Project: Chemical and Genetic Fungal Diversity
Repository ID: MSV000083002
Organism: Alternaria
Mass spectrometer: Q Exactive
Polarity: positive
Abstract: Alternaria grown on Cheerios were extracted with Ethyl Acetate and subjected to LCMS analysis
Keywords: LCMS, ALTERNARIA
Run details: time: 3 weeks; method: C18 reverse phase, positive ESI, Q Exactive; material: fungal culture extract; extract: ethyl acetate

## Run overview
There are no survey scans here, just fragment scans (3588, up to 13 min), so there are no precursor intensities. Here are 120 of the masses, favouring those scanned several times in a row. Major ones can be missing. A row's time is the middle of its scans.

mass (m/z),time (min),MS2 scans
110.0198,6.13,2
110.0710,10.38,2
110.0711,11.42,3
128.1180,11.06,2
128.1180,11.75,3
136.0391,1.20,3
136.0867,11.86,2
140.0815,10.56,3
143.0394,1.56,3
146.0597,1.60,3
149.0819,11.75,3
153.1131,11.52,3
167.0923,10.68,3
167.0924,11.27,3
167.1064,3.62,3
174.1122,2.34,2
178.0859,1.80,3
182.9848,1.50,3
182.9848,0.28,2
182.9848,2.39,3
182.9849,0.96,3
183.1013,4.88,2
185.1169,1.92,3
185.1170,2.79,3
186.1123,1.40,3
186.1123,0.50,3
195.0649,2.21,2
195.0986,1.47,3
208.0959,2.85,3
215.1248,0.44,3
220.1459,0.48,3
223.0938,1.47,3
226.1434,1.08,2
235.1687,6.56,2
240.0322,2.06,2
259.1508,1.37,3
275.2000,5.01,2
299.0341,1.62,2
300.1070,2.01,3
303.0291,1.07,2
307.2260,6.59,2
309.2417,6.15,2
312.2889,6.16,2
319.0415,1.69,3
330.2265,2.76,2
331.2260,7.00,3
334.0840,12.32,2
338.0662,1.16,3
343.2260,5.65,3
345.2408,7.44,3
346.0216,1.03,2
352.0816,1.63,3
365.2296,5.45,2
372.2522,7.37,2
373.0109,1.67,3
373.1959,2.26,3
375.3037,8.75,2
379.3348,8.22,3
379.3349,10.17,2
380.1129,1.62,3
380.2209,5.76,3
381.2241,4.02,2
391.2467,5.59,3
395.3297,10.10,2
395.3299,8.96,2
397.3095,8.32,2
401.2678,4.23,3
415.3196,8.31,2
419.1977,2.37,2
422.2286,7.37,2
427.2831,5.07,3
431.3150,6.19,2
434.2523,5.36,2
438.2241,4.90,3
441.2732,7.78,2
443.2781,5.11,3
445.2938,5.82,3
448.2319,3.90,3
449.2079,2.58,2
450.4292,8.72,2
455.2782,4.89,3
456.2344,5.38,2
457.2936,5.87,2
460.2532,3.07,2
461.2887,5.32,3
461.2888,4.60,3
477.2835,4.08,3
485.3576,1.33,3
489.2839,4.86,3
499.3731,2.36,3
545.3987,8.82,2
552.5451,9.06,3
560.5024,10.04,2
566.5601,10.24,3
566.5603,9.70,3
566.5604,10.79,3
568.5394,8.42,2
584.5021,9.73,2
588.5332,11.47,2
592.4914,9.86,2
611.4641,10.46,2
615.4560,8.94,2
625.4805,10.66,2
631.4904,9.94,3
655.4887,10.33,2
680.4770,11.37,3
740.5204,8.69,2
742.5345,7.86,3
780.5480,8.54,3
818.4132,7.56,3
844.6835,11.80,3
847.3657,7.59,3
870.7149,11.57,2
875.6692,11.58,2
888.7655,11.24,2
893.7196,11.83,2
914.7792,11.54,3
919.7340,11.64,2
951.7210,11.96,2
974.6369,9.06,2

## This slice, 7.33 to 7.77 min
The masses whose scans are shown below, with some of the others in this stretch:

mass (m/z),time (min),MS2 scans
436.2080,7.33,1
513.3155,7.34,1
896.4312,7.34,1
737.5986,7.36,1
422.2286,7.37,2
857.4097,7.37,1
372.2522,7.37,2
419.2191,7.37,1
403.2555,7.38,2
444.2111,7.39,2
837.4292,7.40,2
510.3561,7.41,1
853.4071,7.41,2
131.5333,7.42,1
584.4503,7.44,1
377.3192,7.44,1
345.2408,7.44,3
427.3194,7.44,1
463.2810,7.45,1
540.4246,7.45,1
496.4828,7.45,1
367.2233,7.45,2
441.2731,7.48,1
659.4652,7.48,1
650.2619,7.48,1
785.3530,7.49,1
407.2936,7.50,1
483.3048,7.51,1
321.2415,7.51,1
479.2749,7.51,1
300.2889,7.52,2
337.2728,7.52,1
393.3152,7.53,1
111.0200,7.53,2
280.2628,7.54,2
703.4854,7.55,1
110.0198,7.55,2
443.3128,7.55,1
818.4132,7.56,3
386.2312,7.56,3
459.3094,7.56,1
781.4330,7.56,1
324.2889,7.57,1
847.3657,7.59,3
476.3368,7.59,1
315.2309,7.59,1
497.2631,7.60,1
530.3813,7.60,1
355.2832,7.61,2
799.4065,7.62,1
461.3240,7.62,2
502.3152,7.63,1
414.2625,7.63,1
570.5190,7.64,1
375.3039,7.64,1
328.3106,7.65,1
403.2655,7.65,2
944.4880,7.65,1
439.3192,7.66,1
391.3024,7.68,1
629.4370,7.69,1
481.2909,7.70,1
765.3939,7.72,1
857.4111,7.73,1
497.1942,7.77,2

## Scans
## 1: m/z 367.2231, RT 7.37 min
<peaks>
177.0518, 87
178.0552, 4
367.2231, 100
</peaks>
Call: Tentative composition C22H32NaO3+. Likely class: Prenol lipids.
Assigned peaks: 367.2231: precursor | 177.0518: C8H10NaO3+
Ranked candidates for C22H32O3 [M+Na]+: Tricycloalternarene 4a, COC1CCC(=O)C2=C1OC1(C)CC=C(C(C)CCC=C(C)C)C1C2 (0.19) | Tricycloalternarene 4b, COC1CCC2=C(CC3C(C(C)CCC=C(C)C)=CCC3(C)O2)C1=O (0.16) | none of these (0.65)

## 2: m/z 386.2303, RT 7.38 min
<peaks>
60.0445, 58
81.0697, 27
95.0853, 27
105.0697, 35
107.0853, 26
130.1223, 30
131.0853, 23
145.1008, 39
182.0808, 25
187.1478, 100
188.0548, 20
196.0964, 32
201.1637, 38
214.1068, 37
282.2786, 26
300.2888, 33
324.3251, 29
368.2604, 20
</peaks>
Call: Ion C23H32NO4+, likely [M+H]+ of C23H31NO4; structure open.
Assigned peaks: 214.1068: C10H16NO4+ | 201.1637: C15H21+ | 196.0964: C10H14NO3+ | 187.1478: C14H19+ | 182.0808: C9H12NO3+ | 145.1008: C11H13+ | 131.0853: C10H11+ | 130.1223: C7H16NO+ | 107.0853: C8H11+ | 105.0697: C8H9+ | 95.0853: C7H11+ | 81.0697: C6H9+ | 60.0445: C2H6NO+

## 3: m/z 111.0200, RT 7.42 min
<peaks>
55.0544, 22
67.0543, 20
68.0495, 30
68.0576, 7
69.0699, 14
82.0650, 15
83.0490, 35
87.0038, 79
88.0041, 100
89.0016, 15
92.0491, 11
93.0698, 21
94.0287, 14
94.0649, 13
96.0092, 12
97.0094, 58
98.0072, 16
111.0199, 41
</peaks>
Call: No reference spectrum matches. No confident formula.

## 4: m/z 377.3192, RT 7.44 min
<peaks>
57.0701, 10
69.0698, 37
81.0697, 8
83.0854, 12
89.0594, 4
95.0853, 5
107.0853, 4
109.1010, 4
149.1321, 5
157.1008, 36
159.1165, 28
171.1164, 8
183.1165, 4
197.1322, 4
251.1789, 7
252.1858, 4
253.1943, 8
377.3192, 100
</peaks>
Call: Composition C28H41+; not identified further.
Assigned peaks: 377.3192: precursor | 253.1943: C19H25+ | 252.1858: C19H24+• | 251.1789: C19H23+ | 197.1322: C15H17+ | 183.1165: C14H15+ | 171.1164: C13H15+ | 159.1165: C12H15+ | 157.1008: C12H13+ | 149.1321: C11H17+ | 109.1010: C8H13+ | 107.0853: C8H11+ | 95.0853: C7H11+ | 83.0854: C6H11+ | 81.0697: C6H9+ | 69.0698: C5H9+ | 57.0701: C4H9+
Ranked candidates for C28H44O2 [M+H-2H2O]+: CC1=C(C=CC2=CCCC3(C)C2CCC3C(C)C=CC(C)C(C)C)CC(O)CC1O (0.06) | CC(C)C(C)C=CC(C)C1CCC2C3=C(CCC21C)C1(C)CCC(O)CC1(O)C=C3 (in silico) (0.05) | none of these (0.89)

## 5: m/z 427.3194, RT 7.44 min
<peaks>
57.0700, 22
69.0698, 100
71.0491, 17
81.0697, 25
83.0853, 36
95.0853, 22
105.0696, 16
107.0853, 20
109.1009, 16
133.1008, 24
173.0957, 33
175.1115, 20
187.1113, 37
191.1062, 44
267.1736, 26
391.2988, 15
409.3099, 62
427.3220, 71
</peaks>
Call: Level 3: related to the [M+H]+ ion of Ergosterol peroxide, CC(C)C(C)C=CC(C)C1CCC2C1(C)CCC1C23C=CC2(CC(O)CCC12C)OO3, with -H2 (-2.0157 Da). 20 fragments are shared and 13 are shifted. Likely C28H42O3, observed as [M+H]+. The link is tentative.
Assigned peaks: 427.3220: precursor | 409.3099: C28H41O2+ | 391.2988: C28H39O+ | 267.1736: C19H23O+ | 191.1062: C12H15O2+ | 187.1113: C13H15O+ | 175.1115: C12H15O+ | 173.0957: C12H13O+ | 133.1008: C10H13+ | 109.1009: C8H13+ | 107.0853: C8H11+ | 105.0696: C8H9+ | 95.0853: C7H11+ | 83.0853: C6H11+ | 81.0697: C6H9+ | 69.0698: C5H9+ | 57.0700: C4H9+

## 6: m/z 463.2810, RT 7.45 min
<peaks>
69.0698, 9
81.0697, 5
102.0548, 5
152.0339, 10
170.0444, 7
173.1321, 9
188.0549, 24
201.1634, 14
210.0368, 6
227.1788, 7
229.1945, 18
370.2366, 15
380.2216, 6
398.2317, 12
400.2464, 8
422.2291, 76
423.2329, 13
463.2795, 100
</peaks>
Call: Composition C28H40NaO4+; not identified further. Another ion of the same compound would help confirm this.

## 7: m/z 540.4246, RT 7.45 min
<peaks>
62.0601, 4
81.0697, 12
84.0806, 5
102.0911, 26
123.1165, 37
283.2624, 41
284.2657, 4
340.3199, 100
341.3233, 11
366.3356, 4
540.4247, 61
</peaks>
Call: Composition C31H58NO6+; not identified further.
Assigned peaks: 540.4247: precursor | 366.3356: C23H44NO2+ | 340.3199: C21H42NO2+ | 283.2624: C18H35O2+ | 123.1165: C9H15+ | 102.0911: C5H12NO+ | 84.0806: C5H10N+ | 81.0697: C6H9+

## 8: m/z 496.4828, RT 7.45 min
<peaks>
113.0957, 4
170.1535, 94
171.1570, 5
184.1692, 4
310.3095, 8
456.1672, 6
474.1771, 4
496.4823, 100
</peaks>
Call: Ion C30H62N3O2+, likely [M+H]+ of C30H61N3O2; structure open.
Assigned peaks: 496.4823: precursor | 310.3095: C20H40NO+ | 170.1535: C10H20NO+
Ranked candidates for C30H61N3O2 [M+H]+: CCCCCCCCCCCCCCCC(=O)NCCCCNCCCNC(=O)CCCCCC (in silico) (0.11) | none of these (0.89)

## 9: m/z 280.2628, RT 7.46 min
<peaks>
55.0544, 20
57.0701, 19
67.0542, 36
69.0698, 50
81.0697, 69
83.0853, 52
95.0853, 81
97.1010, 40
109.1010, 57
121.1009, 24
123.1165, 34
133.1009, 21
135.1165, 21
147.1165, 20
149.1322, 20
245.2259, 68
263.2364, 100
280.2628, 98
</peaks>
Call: Tentatively the lipid FA 18:2 amide (C18H33NO, [M+H]+).
Assigned peaks: 280.2628: precursor | 263.2364: C18H31O+ | 245.2259: C18H29+ | 149.1322: C11H17+ | 147.1165: C11H15+ | 135.1165: C10H15+ | 133.1009: C10H13+ | 123.1165: C9H15+ | 109.1010: C8H13+ | 97.1010: C7H13+ | 95.0853: C7H11+ | 83.0853: C6H11+ | 81.0697: C6H9+ | 69.0698: C5H9+ | 67.0542: C5H7+ | 57.0701: C4H9+ | 55.0544: C4H7+

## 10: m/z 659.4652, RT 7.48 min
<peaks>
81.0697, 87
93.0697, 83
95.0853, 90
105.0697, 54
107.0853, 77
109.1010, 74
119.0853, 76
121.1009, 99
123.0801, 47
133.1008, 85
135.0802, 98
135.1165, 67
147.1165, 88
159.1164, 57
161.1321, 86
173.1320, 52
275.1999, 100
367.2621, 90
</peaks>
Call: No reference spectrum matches. Formula candidates: C43H63O5+ 0.82. If right, neutral C43H62O5, [M+H]+. If C43H63O5+: assigned ions: 367.2621 C25H35O2+, 275.1999 C18H27O2+, 173.1320 C13H17+, 161.1321 C12H17+, 159.1164 C12H15+, 147.1165 C11H15+, 135.1165 C10H15+, 135.0802 C9H11O+, 133.1008 C10H13+, 123.0801 C8H11O+, 119.0853 C9H11+, 109.1010 C8H13+, 107.0853 C8H11+, 105.0697 C8H9+, 95.0853 C7H11+, 93.0697 C7H9+, 81.0697 C6H9+.

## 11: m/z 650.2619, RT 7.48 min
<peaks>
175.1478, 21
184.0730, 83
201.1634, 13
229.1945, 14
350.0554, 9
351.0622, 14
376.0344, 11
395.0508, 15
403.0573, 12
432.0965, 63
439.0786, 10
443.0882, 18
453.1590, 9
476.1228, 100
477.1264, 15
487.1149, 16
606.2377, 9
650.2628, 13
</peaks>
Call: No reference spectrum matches. No confident formula.

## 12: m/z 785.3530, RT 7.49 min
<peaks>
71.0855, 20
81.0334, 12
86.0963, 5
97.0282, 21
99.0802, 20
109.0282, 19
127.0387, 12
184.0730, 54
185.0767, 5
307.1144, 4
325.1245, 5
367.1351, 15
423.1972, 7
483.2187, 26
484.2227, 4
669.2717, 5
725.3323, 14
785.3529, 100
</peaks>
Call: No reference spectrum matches. No confident formula. Neutral losses: C2H4O2 to 725.3323. By mass alone: 127.0387 C6H7O3+, 109.0282 C6H5O2+, 99.0802 C6H11O+, 97.0282 C5H5O2+, 86.0963 C5H12N+, 81.0334 C5H5O+, 71.0855 C5H11+.

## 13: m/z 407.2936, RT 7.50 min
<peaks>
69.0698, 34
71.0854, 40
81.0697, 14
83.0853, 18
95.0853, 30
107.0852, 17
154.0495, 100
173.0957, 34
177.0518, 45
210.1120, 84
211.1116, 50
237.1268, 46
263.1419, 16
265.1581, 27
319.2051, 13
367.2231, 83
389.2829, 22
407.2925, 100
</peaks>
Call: Tentative composition C28H39O2+. Another ion of the same compound would help confirm this.
Assigned peaks: 407.2925: precursor | 389.2829: C28H37O+ | 319.2051: C23H27O+ | 265.1581: C19H21O+ | 263.1419: C19H19O+ | 237.1268: C17H17O+ | 211.1116: C15H15O+ | 173.0957: C12H13O+ | 107.0852: C8H11+ | 95.0853: C7H11+ | 83.0853: C6H11+ | 81.0697: C6H9+ | 71.0854: C5H11+ | 69.0698: C5H9+

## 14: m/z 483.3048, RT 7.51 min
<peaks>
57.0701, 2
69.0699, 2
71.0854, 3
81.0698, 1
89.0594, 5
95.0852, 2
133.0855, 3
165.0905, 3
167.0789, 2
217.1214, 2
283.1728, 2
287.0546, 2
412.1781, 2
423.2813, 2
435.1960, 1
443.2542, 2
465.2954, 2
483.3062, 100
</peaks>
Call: Tentative composition C28H44NaO5+. Another ion of the same compound would help confirm this.
Assigned peaks: 483.3062: precursor | 465.2954: C28H42NaO4+ | 217.1214: C14H17O2+ | 165.0905: C10H13O2+ | 95.0852: C7H11+ | 81.0698: C6H9+ | 71.0854: C5H11+ | 69.0699: C5H9+ | 57.0701: C4H9+

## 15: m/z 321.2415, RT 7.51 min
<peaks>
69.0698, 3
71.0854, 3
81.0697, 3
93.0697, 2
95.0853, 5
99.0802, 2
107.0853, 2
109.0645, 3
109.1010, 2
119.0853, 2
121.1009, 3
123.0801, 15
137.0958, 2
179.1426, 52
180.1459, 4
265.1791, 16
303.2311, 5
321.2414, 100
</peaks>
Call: Tentatively the lipid FA 20:4;O (C20H32O3, [M+H]+).
Assigned peaks: 321.2414: precursor | 303.2311: C20H31O2+ | 265.1791: C16H25O3+ | 179.1426: C12H19O+ | 123.0801: C8H11O+ | 119.0853: C9H11+ | 109.1010: C8H13+ | 109.0645: C7H9O+ | 107.0853: C8H11+ | 95.0853: C7H11+ | 93.0697: C7H9+ | 81.0697: C6H9+ | 71.0854: C5H11+ | 69.0698: C5H9+

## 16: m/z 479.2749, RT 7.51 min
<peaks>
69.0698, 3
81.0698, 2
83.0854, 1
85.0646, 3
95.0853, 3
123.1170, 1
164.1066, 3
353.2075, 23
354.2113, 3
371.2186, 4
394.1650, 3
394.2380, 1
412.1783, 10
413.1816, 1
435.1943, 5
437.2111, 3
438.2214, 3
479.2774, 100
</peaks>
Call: Tentative composition C28H40NaO5+. This scan alone may not settle the call.
Assigned peaks: 479.2774: precursor | 371.2186: C21H32NaO4+ | 353.2075: C21H30NaO3+ | 123.1170: C9H15+ | 95.0853: C7H11+ | 85.0646: C5H9O+ | 83.0854: C6H11+ | 81.0698: C6H9+ | 69.0698: C5H9+

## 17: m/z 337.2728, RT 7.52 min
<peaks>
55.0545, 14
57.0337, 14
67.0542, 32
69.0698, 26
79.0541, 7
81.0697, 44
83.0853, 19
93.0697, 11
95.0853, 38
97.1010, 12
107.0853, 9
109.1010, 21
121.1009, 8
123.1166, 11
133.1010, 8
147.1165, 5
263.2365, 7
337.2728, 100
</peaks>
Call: Composition C21H37O3+; not identified further.
Assigned peaks: 337.2728: precursor | 263.2365: C18H31O+ | 147.1165: C11H15+ | 133.1010: C10H13+ | 123.1166: C9H15+ | 109.1010: C8H13+ | 107.0853: C8H11+ | 97.1010: C7H13+ | 95.0853: C7H11+ | 93.0697: C7H9+ | 83.0853: C6H11+ | 81.0697: C6H9+ | 79.0541: C6H7+ | 69.0698: C5H9+ | 67.0542: C5H7+ | 57.0337: C3H5O+ | 55.0545: C4H7+

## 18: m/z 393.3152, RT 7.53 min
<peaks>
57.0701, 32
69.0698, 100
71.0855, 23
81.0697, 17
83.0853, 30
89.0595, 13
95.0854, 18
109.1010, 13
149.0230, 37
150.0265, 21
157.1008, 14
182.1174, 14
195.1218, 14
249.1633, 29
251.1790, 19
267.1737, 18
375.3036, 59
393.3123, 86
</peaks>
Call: Composition C28H41O+; not identified further.
Assigned peaks: 393.3123: precursor | 375.3036: C28H39+ | 267.1737: C19H23O+ | 251.1790: C19H23+ | 249.1633: C19H21+ | 157.1008: C12H13+ | 109.1010: C8H13+ | 95.0854: C7H11+ | 83.0853: C6H11+ | 81.0697: C6H9+ | 71.0855: C5H11+ | 69.0698: C5H9+ | 57.0701: C4H9+

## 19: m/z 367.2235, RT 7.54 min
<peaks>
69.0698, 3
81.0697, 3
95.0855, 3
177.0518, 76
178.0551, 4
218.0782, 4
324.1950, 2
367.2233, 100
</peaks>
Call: Tentative composition C22H32NaO3+. Likely class: Prenol lipids.
Assigned peaks: 367.2233: precursor | 177.0518: C8H10NaO3+ | 81.0697: C6H9+
Ranked candidates for C22H32O3 [M+Na]+: Tricycloalternarene 4a, COC1CCC(=O)C2=C1OC1(C)CC=C(C(C)CCC=C(C)C)C1C2 (0.19) | Tricycloalternarene 4b, COC1CCC2=C(CC3C(C(C)CCC=C(C)C)=CCC3(C)O2)C1=O (0.16) | none of these (0.65)

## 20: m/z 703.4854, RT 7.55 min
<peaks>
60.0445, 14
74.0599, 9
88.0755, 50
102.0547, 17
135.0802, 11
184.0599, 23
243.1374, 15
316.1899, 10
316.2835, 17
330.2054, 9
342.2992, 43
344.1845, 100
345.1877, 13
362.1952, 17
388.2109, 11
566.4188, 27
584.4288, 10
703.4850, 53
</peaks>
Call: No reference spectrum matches. No confident formula. By mass alone: 135.0802 C9H11O+, 102.0547 C4H8NO2+, 88.0755 C4H10NO+, 74.0599 C3H8NO+, 60.0445 C2H6NO+.

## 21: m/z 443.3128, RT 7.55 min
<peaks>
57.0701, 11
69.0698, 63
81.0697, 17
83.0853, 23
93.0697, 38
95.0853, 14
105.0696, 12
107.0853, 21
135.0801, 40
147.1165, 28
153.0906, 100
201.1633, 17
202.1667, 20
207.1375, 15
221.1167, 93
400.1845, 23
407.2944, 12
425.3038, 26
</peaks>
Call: Ion C28H43O4+, likely [M+H]+ of C28H42O4; structure open.
Assigned peaks: 425.3038: C28H41O3+ | 407.2944: C28H39O2+ | 221.1167: C13H17O3+ | 207.1375: C13H19O2+ | 201.1633: C15H21+ | 153.0906: C9H13O2+ | 147.1165: C11H15+ | 135.0801: C9H11O+ | 107.0853: C8H11+ | 105.0696: C8H9+ | 95.0853: C7H11+ | 93.0697: C7H9+ | 83.0853: C6H11+ | 81.0697: C6H9+ | 69.0698: C5H9+ | 57.0701: C4H9+

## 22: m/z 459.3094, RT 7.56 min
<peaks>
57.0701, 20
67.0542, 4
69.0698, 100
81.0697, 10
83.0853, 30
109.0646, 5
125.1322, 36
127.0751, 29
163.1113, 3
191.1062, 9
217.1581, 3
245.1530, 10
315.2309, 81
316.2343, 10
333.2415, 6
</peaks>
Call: Composition C28H43O5+; not identified further. Likely class: Prenol lipids.
Assigned peaks: 333.2415: C21H33O3+ | 315.2309: C21H31O2+ | 245.1530: C16H21O2+ | 191.1062: C12H15O2+ | 127.0751: C7H11O2+ | 125.1322: C9H17+ | 109.0646: C7H9O+ | 83.0853: C6H11+ | 81.0697: C6H9+ | 69.0698: C5H9+ | 57.0701: C4H9+

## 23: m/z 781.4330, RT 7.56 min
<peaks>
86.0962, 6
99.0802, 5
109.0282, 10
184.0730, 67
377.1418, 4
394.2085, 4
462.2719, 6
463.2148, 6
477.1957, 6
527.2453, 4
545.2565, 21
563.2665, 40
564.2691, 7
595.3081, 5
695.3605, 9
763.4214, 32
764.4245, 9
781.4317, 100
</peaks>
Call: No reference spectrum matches. No confident formula. Neutral losses: H2O to 763.4214. By mass alone: 109.0282 C6H5O2+, 99.0802 C6H11O+, 86.0962 C5H12N+.

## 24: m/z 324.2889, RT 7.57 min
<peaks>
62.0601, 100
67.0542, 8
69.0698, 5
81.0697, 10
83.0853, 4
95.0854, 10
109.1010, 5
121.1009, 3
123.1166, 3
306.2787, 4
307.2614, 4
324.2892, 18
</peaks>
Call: [M+H]+ of NAE 18:2, C20H37NO2.
Assigned peaks: 324.2892: precursor | 109.1010: C8H13+ | 95.0854: C7H11+ | 81.0697: C6H9+ | 69.0698: C5H9+ | 67.0542: C5H7+ | 62.0601: C2H8NO+

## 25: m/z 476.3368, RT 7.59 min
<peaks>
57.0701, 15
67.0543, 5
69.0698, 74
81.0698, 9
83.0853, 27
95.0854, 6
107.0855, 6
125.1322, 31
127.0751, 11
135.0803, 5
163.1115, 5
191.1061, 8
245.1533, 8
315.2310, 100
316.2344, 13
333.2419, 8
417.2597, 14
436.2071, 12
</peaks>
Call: Tentatively Chaxine B, CC(C)C(C)C=CC(C)C1CCC2C(=CC(=O)OC3(C)CCC(O)CC3=O)C(=O)CCC21C or a related isomer (C28H42O5, [M+NH4]+).
Assigned peaks: 333.2419: C21H33O3+ | 315.2310: C21H31O2+ | 245.1533: C16H21O2+ | 191.1061: C12H15O2+ | 163.1115: C11H15O+ | 135.0803: C9H11O+ | 127.0751: C7H11O2+ | 125.1322: C9H17+ | 107.0855: C8H11+ | 95.0854: C7H11+ | 83.0853: C6H11+ | 81.0698: C6H9+ | 69.0698: C5H9+ | 67.0543: C5H7+ | 57.0701: C4H9+
Ranked candidates for C28H42O5 [M+NH4]+: Chaxine B, CC(C)C(C)C=CC(C)C1CCC2C(=CC(=O)OC3(C)CCC(O)CC3=O)C(=O)CCC21C (0.33) | CC(C)C(C)C=CC(C)C1CCC2C(=CC(=O)OC3CCC(C)(O)C(=O)C3)C(=O)CCC21C (0.14) | none of these (0.53)

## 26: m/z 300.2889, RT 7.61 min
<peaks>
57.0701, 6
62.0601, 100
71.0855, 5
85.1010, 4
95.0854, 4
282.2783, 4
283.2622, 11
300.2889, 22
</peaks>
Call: C18H37NO2, seen as [M+H]+. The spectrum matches Palmitoylethanolamide, C(=O)(CCCCCCCCCCCCCCC)NCCO (MSI level 2). Shorthand NAE 16:0. The spectrum does not place double bonds or branches.
Assigned peaks: 300.2889: precursor | 283.2622: C18H35O2+ | 282.2783: C18H36NO+ | 95.0854: C7H11+ | 85.1010: C6H13+ | 71.0855: C5H11+ | 62.0601: C2H8NO+ | 57.0701: C4H9+

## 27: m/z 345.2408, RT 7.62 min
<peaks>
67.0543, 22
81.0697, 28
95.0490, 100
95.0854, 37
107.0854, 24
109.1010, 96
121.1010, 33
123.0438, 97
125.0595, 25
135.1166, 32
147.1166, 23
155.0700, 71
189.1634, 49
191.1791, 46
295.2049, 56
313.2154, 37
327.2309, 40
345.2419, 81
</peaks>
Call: Composition C22H33O3+; not identified further. Likely class: Prenol lipids.
Assigned peaks: 345.2419: precursor | 327.2309: C22H31O2+ | 313.2154: C21H29O2+ | 295.2049: C21H27O+ | 191.1791: C14H23+ | 189.1634: C14H21+ | 155.0700: C8H11O3+ | 147.1166: C11H15+ | 135.1166: C10H15+ | 125.0595: C7H9O2+ | 123.0438: C7H7O2+ | 109.1010: C8H13+ | 107.0854: C8H11+ | 95.0854: C7H11+ | 95.0490: C6H7O+ | 81.0697: C6H9+ | 67.0543: C5H7+

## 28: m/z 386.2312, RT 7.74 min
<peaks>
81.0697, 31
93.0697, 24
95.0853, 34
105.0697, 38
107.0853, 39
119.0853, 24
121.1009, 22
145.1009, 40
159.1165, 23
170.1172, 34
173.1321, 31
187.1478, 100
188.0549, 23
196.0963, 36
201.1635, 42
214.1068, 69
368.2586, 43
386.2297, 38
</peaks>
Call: Ion C23H32NO4+, likely [M+H]+ of C23H31NO4; structure open.
Assigned peaks: 386.2297: precursor | 214.1068: C10H16NO4+ | 201.1635: C15H21+ | 196.0963: C10H14NO3+ | 187.1478: C14H19+ | 173.1321: C13H17+ | 170.1172: C9H16NO2+ | 159.1165: C12H15+ | 145.1009: C11H13+ | 119.0853: C9H11+ | 107.0853: C8H11+ | 105.0697: C8H9+ | 95.0853: C7H11+ | 93.0697: C7H9+ | 81.0697: C6H9+

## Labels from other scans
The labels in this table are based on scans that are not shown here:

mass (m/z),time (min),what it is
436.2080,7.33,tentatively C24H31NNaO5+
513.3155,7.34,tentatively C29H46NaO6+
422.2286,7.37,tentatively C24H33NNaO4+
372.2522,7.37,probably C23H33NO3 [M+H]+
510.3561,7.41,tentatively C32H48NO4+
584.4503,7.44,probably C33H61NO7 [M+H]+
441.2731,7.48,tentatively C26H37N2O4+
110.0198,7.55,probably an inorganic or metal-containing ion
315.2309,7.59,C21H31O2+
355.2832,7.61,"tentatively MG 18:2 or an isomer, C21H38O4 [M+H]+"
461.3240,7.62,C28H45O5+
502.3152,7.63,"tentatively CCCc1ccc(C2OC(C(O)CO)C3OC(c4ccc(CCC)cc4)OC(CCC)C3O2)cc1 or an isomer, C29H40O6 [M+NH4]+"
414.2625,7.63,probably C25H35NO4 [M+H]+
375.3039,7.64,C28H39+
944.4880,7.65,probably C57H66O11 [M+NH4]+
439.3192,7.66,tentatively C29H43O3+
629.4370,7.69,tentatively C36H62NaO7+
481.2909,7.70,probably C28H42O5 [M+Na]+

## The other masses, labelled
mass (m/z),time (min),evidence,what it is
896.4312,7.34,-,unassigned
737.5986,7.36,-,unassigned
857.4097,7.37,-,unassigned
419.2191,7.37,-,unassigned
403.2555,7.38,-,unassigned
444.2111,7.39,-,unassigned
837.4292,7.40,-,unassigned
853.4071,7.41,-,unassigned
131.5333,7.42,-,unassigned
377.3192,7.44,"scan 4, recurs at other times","C28H41+ (perhaps background, or a peak's tail)"
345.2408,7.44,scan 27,C22H33O3+
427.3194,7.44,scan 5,probably C28H42O3 [M+H]+
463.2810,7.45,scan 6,probably C28H40NaO4+
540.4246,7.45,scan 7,C31H58NO6+
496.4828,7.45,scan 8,probably C30H61N3O2 [M+H]+
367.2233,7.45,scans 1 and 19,tentatively C22H32NaO3+
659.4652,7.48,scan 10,unassigned
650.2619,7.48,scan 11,unassigned
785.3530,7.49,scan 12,unassigned
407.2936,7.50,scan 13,tentatively C28H39O2+
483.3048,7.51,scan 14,tentatively C28H44NaO5+
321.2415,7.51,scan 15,"tentatively FA 20:4;O, C20H32O3 [M+H]+"
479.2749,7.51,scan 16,tentatively C28H40NaO5+
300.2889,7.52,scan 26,"putatively Palmitoylethanolamide or an isomer, C18H37NO2 [M+H]+"
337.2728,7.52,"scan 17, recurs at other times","C21H37O3+ (perhaps background, or a peak's tail)"
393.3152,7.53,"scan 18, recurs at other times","C28H41O+ (perhaps background, or a peak's tail)"
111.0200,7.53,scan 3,unassigned
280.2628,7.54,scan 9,"tentatively FA 18:2 amide, C18H33NO [M+H]+"
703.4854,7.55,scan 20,unassigned
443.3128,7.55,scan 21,probably C28H42O4 [M+H]+
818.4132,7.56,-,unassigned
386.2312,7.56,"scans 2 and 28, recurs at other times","probably C23H31NO4 [M+H]+ (perhaps background, or a peak's tail)"
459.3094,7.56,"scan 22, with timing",probably [M+H]+ of the molecule that gives 476.3368 (tentatively Chaxine B or an isomer)
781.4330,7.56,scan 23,unassigned
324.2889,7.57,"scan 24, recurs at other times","NAE 18:2, C20H37NO2 [M+H]+ (perhaps background, or a peak's tail)"
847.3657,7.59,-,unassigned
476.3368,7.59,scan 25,"tentatively Chaxine B or an isomer, C28H42O5 [M+NH4]+"
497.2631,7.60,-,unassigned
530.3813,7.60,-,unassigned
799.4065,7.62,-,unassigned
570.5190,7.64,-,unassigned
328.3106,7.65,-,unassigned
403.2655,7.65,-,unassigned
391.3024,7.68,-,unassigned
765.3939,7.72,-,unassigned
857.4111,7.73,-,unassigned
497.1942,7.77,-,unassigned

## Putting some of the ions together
- At 7.59 min, 2 masses probably come from one molecule, tentatively Chaxine B or an isomer (C28H42O5): 476.3368 [M+NH4]+ and 459.3094 [M+H]+.